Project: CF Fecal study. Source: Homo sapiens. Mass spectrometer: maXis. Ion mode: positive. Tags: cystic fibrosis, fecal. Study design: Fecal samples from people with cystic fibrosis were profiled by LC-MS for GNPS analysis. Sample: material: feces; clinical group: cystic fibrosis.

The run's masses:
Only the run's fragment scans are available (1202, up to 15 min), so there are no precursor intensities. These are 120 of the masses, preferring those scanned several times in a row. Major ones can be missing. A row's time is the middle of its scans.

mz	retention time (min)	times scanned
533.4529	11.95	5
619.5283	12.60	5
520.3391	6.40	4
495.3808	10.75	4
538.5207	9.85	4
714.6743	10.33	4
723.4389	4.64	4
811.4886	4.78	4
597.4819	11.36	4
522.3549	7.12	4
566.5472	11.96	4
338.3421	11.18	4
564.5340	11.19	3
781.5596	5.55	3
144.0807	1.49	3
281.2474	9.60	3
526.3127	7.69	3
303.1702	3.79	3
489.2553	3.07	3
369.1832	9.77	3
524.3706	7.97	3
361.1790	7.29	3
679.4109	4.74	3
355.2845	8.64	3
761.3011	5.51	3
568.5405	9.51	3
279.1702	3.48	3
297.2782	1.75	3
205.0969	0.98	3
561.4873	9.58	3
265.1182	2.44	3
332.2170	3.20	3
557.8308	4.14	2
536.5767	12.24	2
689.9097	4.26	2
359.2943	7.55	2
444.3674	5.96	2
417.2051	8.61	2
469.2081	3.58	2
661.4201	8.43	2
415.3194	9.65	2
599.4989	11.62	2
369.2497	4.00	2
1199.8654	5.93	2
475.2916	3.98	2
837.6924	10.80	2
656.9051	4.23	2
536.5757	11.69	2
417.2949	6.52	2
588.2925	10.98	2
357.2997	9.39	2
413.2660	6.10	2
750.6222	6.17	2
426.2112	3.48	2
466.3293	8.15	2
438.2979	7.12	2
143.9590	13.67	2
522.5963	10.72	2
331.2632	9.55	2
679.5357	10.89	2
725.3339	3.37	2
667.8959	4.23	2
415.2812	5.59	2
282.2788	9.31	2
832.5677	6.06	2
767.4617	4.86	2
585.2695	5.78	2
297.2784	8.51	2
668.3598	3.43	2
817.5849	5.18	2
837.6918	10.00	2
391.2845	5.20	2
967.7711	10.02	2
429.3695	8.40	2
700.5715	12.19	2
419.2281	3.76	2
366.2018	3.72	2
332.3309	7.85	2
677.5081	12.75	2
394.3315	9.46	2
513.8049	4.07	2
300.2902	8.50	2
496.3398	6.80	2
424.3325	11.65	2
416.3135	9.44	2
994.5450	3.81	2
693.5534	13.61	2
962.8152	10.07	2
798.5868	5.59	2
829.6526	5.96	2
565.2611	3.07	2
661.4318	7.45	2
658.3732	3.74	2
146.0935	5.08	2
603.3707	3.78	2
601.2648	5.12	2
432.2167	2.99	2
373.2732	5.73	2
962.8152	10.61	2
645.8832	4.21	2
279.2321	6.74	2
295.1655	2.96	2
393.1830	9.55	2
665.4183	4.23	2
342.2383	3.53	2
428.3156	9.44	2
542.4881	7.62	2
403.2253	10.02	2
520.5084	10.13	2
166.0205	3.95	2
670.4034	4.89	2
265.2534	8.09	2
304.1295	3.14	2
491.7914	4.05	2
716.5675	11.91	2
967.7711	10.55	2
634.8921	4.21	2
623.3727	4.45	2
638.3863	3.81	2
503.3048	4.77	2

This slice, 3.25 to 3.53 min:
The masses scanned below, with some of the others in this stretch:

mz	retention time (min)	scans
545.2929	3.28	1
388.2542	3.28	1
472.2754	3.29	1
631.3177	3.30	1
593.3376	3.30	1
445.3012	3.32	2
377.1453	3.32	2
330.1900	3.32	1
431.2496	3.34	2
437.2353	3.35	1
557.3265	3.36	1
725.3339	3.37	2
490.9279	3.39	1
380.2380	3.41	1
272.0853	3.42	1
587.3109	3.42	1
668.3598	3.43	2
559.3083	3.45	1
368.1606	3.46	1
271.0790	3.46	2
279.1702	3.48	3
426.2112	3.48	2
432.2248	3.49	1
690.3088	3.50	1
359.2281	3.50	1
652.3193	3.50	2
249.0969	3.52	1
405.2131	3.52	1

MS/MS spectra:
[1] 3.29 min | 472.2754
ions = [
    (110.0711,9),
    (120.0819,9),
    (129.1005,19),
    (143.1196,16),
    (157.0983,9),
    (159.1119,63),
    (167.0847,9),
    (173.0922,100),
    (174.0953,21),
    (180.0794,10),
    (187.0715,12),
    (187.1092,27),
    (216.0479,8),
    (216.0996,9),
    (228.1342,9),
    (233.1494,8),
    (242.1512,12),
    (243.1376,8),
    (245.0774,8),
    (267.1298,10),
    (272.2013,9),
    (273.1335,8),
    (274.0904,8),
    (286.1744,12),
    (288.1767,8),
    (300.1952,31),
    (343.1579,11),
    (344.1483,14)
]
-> Tentative composition C20H42NO11+. This scan alone may not settle the call. Some main peaks are unassigned, so the spectrum may be mixed.

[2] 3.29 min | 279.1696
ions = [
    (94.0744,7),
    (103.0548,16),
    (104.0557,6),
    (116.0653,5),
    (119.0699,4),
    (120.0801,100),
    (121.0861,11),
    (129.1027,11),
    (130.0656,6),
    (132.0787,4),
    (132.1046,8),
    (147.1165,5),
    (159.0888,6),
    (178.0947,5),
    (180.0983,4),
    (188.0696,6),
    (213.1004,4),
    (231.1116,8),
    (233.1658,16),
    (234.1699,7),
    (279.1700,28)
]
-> Ion C15H23N2O3+, likely [M+H]+ of C15H22N2O3; structure open. Estimated probability 0.96. Class: Carboxylic acids and derivatives.
Fragment ions:
  103.0548: C8H7+ loss of C7H16N2O3
  119.0699: C5H11O3+ loss of C10H12N2
  120.0801: C8H10N+ loss of C7H13NO3
  129.1027: C6H13N2O+ loss of C9H10O2
  130.0656: C9H8N+ loss of C6H15NO3
  147.1165: C11H15+ loss of C4H8N2O3
  231.1116: C13H15N2O2+
  233.1658: C14H21N2O+ loss of CH2O2
  279.1700: C15H23N2O3+ (precursor)

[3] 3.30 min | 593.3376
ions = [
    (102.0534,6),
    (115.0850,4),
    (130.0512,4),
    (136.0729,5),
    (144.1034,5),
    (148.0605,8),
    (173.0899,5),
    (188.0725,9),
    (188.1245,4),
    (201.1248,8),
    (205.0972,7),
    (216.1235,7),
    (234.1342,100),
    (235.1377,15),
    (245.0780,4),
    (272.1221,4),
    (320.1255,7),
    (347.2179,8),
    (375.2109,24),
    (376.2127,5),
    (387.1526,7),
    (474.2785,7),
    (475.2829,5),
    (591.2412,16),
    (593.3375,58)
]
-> Tentative composition C26H49N4O11+. Estimated probability 0.59.
Fragment ions:
  148.0605: C5H10NO4+
  205.0972: C11H13N2O2+
  216.1235: C10H18NO4+
  234.1342: C10H20NO5+
  245.0780: C9H13N2O6+
  347.2179: C16H31N2O6+
  375.2109: C17H31N2O7+
  475.2829: C19H43N2O11+ loss of C7H6N2
  593.3375: C26H49N4O11+ (precursor)
Structure candidates for C26H48N4O11 [M+H]+, most likely first:
  CC(C)CC(NC(=O)C(CC(C)C)NC(=O)C(NCC(=O)C(O)C(O)C(O)CO)C(C)C)C(=O)NC(CO)C(=O)O (in silico), p=12%
  not listed, p=88%

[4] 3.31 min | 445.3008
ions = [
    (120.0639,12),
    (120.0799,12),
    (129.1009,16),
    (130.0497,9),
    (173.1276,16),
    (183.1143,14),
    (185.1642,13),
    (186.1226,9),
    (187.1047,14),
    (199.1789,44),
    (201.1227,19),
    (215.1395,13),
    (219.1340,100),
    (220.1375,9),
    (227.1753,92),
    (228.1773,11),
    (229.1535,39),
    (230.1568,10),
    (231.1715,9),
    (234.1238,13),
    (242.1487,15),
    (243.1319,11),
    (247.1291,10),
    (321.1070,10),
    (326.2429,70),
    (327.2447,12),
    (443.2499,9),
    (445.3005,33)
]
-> Ion C21H41N4O6+, likely [M+H]+ of C21H40N4O6; structure open. This scan alone may not settle the call. Estimated probability 0.92.
Fragment ions:
  120.0799: C8H10N+
  130.0497: C5H8NO3+
  173.1276: C8H17N2O2+
  185.1642: C10H21N2O+
  186.1226: C8H16N3O2+
  201.1227: C9H17N2O3+
  215.1395: C10H19N2O3+
  219.1340: C9H19N2O4+
  227.1753: C12H23N2O2+
  229.1535: C11H21N2O3+
  231.1715: C11H23N2O3+
  234.1238: C12H16N3O2+
  242.1487: C11H20N3O3+
  247.1291: C10H19N2O5+ loss of C11H22N2O
  326.2429: C17H32N3O3+ loss of C4H9NO3
  445.3005: C21H41N4O6+ (precursor)
Structure candidates for C21H40N4O6 [M+H]+, most likely first:
  CCC(C)C(NC(=O)C(N)CC(C)C)C(=O)NC(C(=O)NC(C(=O)O)C(C)O)C(C)C (in silico), p=8%
  CCC(C)C(N)C(=O)NC(CC(C)C)C(=O)NC(C(=O)NC(C(=O)O)C(C)O)C(C)C (in silico), p=3%
  CCC(C)C(N)C(=O)NC(C(=O)NC(C(=O)NC(C(=O)O)C(C)O)C(C)C)C(C)CC (in silico), p=3%
  not listed, p=86%

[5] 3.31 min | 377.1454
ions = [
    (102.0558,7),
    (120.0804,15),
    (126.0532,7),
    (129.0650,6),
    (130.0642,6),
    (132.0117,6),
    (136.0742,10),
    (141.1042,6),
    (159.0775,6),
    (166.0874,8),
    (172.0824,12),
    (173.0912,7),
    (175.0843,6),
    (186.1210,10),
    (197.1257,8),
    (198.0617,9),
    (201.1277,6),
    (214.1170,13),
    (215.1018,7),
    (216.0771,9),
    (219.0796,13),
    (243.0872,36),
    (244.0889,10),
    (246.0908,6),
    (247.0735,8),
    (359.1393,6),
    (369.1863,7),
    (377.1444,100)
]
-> [M+H]+ of C17H20N4O6; best candidate, uncertain: Riboflavin, Cc1cc2nc3c(=O)[nH]c(=O)nc-3n(CC(O)C(O)C(O)CO)c2cc1C.

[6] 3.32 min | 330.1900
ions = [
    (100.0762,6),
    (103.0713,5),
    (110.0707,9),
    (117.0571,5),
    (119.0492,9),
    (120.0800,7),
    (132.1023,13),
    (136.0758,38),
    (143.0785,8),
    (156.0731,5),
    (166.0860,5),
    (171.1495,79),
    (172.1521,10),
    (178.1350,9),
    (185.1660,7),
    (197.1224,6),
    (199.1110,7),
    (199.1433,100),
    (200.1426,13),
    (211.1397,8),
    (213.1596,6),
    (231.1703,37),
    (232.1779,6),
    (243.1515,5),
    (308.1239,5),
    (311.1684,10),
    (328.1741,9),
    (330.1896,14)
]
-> Low-mass fragments fit 171.1495 C9H19N2O+, 132.1023 C6H14NO2+, 120.0800 C8H10N+, 110.0707 C5H8N3+, 100.0762 C5H10NO+.

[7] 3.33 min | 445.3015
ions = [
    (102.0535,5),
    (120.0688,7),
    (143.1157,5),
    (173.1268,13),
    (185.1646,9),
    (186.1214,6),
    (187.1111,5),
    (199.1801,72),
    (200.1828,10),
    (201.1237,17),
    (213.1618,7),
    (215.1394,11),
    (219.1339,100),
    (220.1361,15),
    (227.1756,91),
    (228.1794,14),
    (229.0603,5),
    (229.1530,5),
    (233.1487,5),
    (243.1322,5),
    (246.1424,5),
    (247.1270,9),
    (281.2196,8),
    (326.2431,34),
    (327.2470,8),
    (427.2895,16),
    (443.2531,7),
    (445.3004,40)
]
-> Ion C21H41N4O6+, likely [M+H]+ of C21H40N4O6; structure open. Estimated probability 0.96.
Fragment ions:
  185.1646: C10H21N2O+
  187.1111: C13H15O+
  199.1801: C11H23N2O+
  201.1237: C9H17N2O3+
  215.1394: C10H19N2O3+
  219.1339: C9H19N2O4+
  227.1756: C12H23N2O2+
  229.0603: C12H9N2O3+
  233.1487: C10H21N2O4+
  243.1322: C11H19N2O4+
  281.2196: C11H29N4O4+ loss of C10H12O2
  326.2431: C17H32N3O3+ loss of C4H9NO3
  427.2895: C21H39N4O5+ loss of H2O
  445.3004: C21H41N4O6+ (precursor)
Structure candidates for C21H40N4O6 [M+H]+, most likely first:
  CCC(C)C(NC(=O)C(N)CC(C)C)C(=O)NC(C(=O)NC(C(=O)O)C(C)O)C(C)C (in silico), p=9%
  CCC(C)C(N)C(=O)NC(CC(C)C)C(=O)NC(C(=O)NC(C(=O)O)C(C)O)C(C)C (in silico), p=3%
  CCC(C)C(N)C(=O)NC(C(=O)NC(C(=O)NC(C(=O)O)C(C)O)C(C)C)C(C)CC (in silico), p=3%
  not listed, p=85%

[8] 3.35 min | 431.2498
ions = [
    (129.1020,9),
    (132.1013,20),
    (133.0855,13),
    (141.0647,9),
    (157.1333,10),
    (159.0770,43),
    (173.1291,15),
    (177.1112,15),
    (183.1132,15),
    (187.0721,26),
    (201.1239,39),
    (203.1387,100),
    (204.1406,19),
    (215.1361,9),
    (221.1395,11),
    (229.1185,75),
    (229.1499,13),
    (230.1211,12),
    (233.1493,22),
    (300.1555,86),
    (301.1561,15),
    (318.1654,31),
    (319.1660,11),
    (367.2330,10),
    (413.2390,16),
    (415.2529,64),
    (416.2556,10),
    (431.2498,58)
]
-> Ion C19H35N4O7+, likely [M+H]+ of C19H34N4O7; structure open. Estimated probability 0.98.
Fragment ions:
  129.1020: C6H13N2O+
  132.1013: C6H14NO2+
  133.0855: C6H13O3+
  157.1333: C8H17N2O+
  159.0770: C6H11N2O3+
  173.1291: C8H17N2O2+
  177.1112: C8H17O4+
  183.1132: C9H15N2O2+
  187.0721: C7H11N2O4+
  201.1239: C9H17N2O3+
  203.1387: C9H19N2O3+
  229.1185: C10H17N2O4+
  233.1493: C10H21N2O4+ loss of C9H14N2O3
  300.1555: C13H22N3O5+ loss of C6H13NO2
  318.1654: C13H24N3O6+ loss of C6H11NO
  367.2330: C18H31N4O4+ loss of CH2O2 + H2O
  413.2390: C19H33N4O6+ loss of H2O
  431.2498: C19H35N4O7+ (precursor)

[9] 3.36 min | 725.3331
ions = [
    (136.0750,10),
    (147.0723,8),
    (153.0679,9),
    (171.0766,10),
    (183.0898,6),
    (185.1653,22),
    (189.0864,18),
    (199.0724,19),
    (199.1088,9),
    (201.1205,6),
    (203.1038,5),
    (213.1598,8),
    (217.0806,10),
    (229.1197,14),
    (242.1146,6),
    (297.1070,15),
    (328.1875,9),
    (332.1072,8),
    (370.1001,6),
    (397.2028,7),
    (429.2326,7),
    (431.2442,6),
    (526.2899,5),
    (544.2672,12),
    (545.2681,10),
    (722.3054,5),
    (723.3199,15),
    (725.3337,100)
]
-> Tentative composition C32H49N6O13+. Estimated probability 0.54.
Fragment ions:
  136.0750: C8H10NO+
  171.0766: C7H11N2O3+
  183.0898: C9H13NO3+•
  185.1653: C10H21N2O+
  189.0864: C7H13N2O4+
  199.1088: C9H15N2O3+
  213.1598: C11H21N2O2+
  229.1197: C11H13N6+
  297.1070: C13H17N2O6+
  328.1875: C15H26N3O5+
  544.2672: C28H38N3O8+ loss of C4H11N3O5
  725.3337: C32H49N6O13+ (precursor)
Structure candidates for C32H48N6O13 [M+H]+, most likely first:
  CC(C)CC(NC(=O)C(N)C(C)C)C(=O)NC(CC(=O)O)C(=O)NC(C(=O)NC(CC(=O)O)C(=O)NC(Cc1ccc(O)cc1)C(=O)O)C(C)O, p=15%
  CC(C)C(NC(=O)C(CC(=O)O)NC(=O)C(NC(=O)C(N)C(C)O)C(C)C)C(=O)NC(CCC(=O)O)C(=O)NC(Cc1ccc(O)cc1)C(=O)O, p=5%
  not listed, p=80%

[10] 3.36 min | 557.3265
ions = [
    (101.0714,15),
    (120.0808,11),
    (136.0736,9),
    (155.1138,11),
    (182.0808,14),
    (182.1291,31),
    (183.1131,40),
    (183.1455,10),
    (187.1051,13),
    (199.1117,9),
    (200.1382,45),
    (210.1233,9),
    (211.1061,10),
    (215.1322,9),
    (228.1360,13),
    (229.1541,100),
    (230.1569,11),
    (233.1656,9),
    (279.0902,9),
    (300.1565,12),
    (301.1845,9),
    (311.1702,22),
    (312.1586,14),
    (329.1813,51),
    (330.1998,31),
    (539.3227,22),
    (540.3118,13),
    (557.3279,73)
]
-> Low-mass fragments fit 120.0808 C8H10N+, 101.0714 C4H9N2O+.

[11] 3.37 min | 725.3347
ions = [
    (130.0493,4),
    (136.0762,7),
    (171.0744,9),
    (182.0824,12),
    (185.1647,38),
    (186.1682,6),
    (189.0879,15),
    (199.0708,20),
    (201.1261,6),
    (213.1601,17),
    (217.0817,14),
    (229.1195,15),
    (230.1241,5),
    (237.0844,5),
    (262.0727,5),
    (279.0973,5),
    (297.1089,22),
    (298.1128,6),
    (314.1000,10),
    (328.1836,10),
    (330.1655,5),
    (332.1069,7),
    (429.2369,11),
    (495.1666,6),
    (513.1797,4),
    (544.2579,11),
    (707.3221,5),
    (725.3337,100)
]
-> Tentative composition C32H49N6O13+. Estimated probability 0.80.
Fragment ions:
  130.0493: C5H8NO3+
  136.0762: C8H10NO+
  171.0744: C5H9N5O2+•
  185.1647: C10H21N2O+
  199.0708: C8H11N2O4+
  213.1601: C11H21N2O2+
  262.0727: C14H8N5O+
  328.1836: C10H26N5O7+
  330.1655: C14H24N3O6+
  495.1666: C16H27N6O12+
  707.3221: C32H47N6O12+ loss of H2O
  725.3337: C32H49N6O13+ (precursor)
Structure candidates for C32H48N6O13 [M+H]+, most likely first:
  CC(C)CC(NC(=O)C(N)C(C)C)C(=O)NC(CC(=O)O)C(=O)NC(C(=O)NC(CC(=O)O)C(=O)NC(Cc1ccc(O)cc1)C(=O)O)C(C)O, p=18%
  CCC(C)C(NC(=O)C(N)C(C)C)C(=O)NC(CCC(=O)O)C(=O)NC(CO)C(=O)NC(CC(=O)O)C(=O)NC(Cc1ccc(O)cc1)C(=O)O (in silico), p=5%
  CC(C)CC(NC(=O)C(N)CO)C(=O)NC(CC(=O)O)C(=O)NC(CC(C)C)C(=O)NC(CC(=O)O)C(=O)NC(Cc1ccc(O)cc1)C(=O)O, p=4%
  CC(C)C(NC(=O)C(CC(=O)O)NC(=O)C(NC(=O)C(N)C(C)O)C(C)C)C(=O)NC(CCC(=O)O)C(=O)NC(Cc1ccc(O)cc1)C(=O)O, p=4%
  not listed, p=69%

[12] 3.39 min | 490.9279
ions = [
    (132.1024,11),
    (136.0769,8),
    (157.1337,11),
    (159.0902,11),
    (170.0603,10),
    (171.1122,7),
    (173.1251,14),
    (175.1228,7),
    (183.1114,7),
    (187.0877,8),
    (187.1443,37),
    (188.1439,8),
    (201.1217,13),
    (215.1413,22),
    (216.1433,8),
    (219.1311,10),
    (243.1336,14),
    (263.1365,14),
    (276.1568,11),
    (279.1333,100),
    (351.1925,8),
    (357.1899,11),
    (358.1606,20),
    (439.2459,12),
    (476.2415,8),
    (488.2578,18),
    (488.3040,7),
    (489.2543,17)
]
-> Low-mass fragments fit 157.1337 C8H17N2O+, 132.1024 C6H14NO2+.

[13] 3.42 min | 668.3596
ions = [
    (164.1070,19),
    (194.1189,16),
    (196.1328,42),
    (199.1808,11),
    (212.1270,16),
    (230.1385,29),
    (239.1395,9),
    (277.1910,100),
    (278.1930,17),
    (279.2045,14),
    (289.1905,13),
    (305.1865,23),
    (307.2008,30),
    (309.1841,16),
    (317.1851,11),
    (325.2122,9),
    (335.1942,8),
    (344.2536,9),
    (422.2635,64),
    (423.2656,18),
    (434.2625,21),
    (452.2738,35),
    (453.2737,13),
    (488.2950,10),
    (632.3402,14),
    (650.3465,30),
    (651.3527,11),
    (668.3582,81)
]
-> Precursor loses H2O to 650.3465, 2 H2O to 632.3402, C6H12O6 to 488.2950.

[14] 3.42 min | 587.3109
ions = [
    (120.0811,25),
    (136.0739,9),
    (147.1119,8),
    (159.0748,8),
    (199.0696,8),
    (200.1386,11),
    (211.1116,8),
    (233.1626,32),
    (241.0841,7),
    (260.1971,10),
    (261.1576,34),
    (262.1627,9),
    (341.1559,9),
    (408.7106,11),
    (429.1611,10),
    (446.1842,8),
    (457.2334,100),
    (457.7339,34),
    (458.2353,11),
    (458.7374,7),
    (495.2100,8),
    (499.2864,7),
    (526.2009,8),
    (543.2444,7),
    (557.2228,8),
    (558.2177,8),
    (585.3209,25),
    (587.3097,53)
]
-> Low-mass fragments fit 147.1119 C6H15N2O2+, 120.0811 C8H10N+. Commonly read as 120.0811 (phenylalanine immonium), though other structures fit.

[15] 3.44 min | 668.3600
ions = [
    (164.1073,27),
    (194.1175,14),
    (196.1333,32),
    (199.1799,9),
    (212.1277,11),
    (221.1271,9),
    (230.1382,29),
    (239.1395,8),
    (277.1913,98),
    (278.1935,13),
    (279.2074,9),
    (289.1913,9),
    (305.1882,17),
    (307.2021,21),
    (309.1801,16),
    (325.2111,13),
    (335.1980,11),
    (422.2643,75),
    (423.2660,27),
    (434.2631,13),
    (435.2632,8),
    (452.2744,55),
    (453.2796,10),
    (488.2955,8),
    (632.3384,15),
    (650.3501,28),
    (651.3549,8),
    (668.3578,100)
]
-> Tentative formulas, best first: C31H59NO10PS+ 0.24. Precursor loses H2O to 650.3501, 2 H2O to 632.3384. Low-mass fragments fit 164.1073 C10H14NO+.

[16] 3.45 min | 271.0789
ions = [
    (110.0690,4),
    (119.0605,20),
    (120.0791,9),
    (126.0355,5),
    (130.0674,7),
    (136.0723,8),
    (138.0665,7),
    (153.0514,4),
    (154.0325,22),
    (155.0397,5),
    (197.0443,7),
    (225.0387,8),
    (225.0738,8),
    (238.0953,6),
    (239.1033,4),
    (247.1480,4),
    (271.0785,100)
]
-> Precursor loses CH2O2 to 225.0738. Low-mass fragments fit 119.0605 C7H7N2+.

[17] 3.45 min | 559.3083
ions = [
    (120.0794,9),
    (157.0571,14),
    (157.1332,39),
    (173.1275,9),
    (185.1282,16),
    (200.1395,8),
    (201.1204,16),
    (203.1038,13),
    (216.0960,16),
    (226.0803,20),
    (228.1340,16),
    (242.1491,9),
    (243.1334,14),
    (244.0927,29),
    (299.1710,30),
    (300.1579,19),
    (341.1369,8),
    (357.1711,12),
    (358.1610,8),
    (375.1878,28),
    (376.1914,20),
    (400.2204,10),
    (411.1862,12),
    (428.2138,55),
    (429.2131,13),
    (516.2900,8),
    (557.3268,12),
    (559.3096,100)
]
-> Tentative composition C24H43N6O9+. Estimated probability 0.52.
Fragment ions:
  157.1332: C8H17N2O+
  173.1275: C8H17N2O2+
  185.1282: C9H17N2O2+
  200.1395: C9H18N3O2+
  216.0960: C6H12N6O3+•
  228.1340: C10H18N3O3+
  242.1491: C11H20N3O3+
  243.1334: C11H19N2O4+
  244.0927: C9H14N3O5+
  358.1610: C15H24N3O7+
  375.1878: C15H27N4O7+ loss of C9H16N2O2
  411.1862: C18H27N4O7+ loss of C6H16N2O2
  428.2138: C18H30N5O7+ loss of C6H13NO2
  559.3096: C24H43N6O9+ (precursor)
Structure candidates for C24H42N6O9 [M+H]+, most likely first:
  CC(C)CC(N)C(=O)NC(CC(N)=O)C(=O)NC(CCC(=O)O)C(=O)NC(C)C(=O)NC(CC(C)C)C(=O)O, p=15%
  CC(C)CC(NC(=O)C(N)CCC(N)=O)C(=O)NC(CC(=O)O)C(=O)NC(CC(C)C)C(=O)NC(C)C(=O)O, p=7%
  not listed, p=78%

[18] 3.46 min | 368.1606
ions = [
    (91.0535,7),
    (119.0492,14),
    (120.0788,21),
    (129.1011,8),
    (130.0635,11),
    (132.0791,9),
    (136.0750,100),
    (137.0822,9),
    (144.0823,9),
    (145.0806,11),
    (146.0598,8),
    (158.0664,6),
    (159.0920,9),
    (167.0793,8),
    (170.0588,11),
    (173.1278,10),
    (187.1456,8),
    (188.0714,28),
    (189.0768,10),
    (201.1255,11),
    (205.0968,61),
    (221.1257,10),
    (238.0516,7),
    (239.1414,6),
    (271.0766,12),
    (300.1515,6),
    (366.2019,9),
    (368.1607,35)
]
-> Tentatively YW dipeptide, NC(Cc1ccc(O)cc1)C(=O)NC(Cc1c[nH]c2ccccc12)C(=O)O or a related isomer (C20H21N3O4, [M+H]+). Estimated probability 0.70. Class: Carboxylic acids and derivatives.
Fragment ions:
  91.0535: C7H7+
  119.0492: C8H7O+
  136.0750: C8H10NO+
  146.0598: C9H8NO+
  159.0920: C10H11N2+
  188.0714: C11H10NO2+ loss of C9H12N2O2
  201.1255: C12H15N3+•
  205.0968: C11H13N2O2+ loss of C9H9NO2
  271.0766: C19H11O2+
  368.1607: C20H22N3O4+ (precursor)

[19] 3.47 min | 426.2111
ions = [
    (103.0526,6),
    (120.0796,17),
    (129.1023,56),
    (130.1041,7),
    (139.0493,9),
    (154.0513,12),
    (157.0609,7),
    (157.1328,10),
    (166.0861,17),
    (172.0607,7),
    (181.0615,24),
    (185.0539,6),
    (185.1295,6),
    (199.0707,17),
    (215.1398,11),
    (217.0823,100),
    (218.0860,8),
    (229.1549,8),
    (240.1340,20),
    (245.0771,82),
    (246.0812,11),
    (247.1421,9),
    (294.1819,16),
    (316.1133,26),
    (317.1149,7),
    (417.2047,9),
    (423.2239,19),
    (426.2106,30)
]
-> Low-mass fragments fit 139.0493 C6H7N2O2+.

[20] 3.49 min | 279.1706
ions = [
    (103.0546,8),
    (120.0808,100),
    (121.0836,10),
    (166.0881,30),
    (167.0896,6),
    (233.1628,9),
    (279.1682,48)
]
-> Ion C15H23N2O3+, likely [M+H]+ of C15H22N2O3; structure open. Estimated probability 0.89. Class: Carboxylic acids and derivatives. This scan alone may not settle the call.
Fragment ions:
  103.0546: C8H7+ loss of C7H16N2O3
  120.0808: C8H10N+ loss of C7H13NO3
  279.1682: C15H23N2O3+ (precursor)

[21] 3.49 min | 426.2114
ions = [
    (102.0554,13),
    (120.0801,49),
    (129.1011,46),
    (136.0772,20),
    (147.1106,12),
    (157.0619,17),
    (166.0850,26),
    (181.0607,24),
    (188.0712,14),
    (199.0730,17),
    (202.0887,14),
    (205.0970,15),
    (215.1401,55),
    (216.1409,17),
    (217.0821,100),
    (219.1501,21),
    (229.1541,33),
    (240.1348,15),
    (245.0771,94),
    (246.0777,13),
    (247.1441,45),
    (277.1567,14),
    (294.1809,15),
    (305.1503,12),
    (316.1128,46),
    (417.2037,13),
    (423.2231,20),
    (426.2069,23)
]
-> Low-mass fragments fit 120.0801 C8H10N+, 102.0554 C4H8NO2+. Commonly read as 120.0801 (phenylalanine immonium), though other structures fit.

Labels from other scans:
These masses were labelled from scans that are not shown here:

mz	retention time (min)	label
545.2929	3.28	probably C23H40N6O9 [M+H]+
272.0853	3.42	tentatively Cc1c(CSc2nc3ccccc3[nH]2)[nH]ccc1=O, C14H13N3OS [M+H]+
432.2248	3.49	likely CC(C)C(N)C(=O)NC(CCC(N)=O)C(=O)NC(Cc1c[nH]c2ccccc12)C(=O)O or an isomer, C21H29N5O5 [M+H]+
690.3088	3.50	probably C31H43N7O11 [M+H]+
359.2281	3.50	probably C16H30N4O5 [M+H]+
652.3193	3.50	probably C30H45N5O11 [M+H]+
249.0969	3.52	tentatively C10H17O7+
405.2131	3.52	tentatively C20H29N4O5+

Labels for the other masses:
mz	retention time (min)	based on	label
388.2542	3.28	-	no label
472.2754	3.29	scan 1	tentatively C20H42NO11+ (the spectrum may be mixed)
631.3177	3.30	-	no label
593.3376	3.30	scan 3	tentatively C26H49N4O11+
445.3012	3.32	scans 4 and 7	probably C21H40N4O6 [M+H]+
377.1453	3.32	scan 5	tentatively Riboflavin, C17H20N4O6 [M+H]+
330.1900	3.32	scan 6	no label
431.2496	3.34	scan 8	probably C19H34N4O7 [M+H]+
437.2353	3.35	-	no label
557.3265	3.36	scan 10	no label
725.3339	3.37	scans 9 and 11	tentatively C32H49N6O13+
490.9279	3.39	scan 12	no label
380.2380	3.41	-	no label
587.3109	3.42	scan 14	no label
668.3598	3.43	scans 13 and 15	no label
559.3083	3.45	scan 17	tentatively C24H43N6O9+
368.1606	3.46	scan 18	tentatively YW dipeptide or an isomer, C20H21N3O4 [M+H]+
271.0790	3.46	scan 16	no label
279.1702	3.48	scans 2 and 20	probably C15H22N2O3 [M+H]+
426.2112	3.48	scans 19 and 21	no label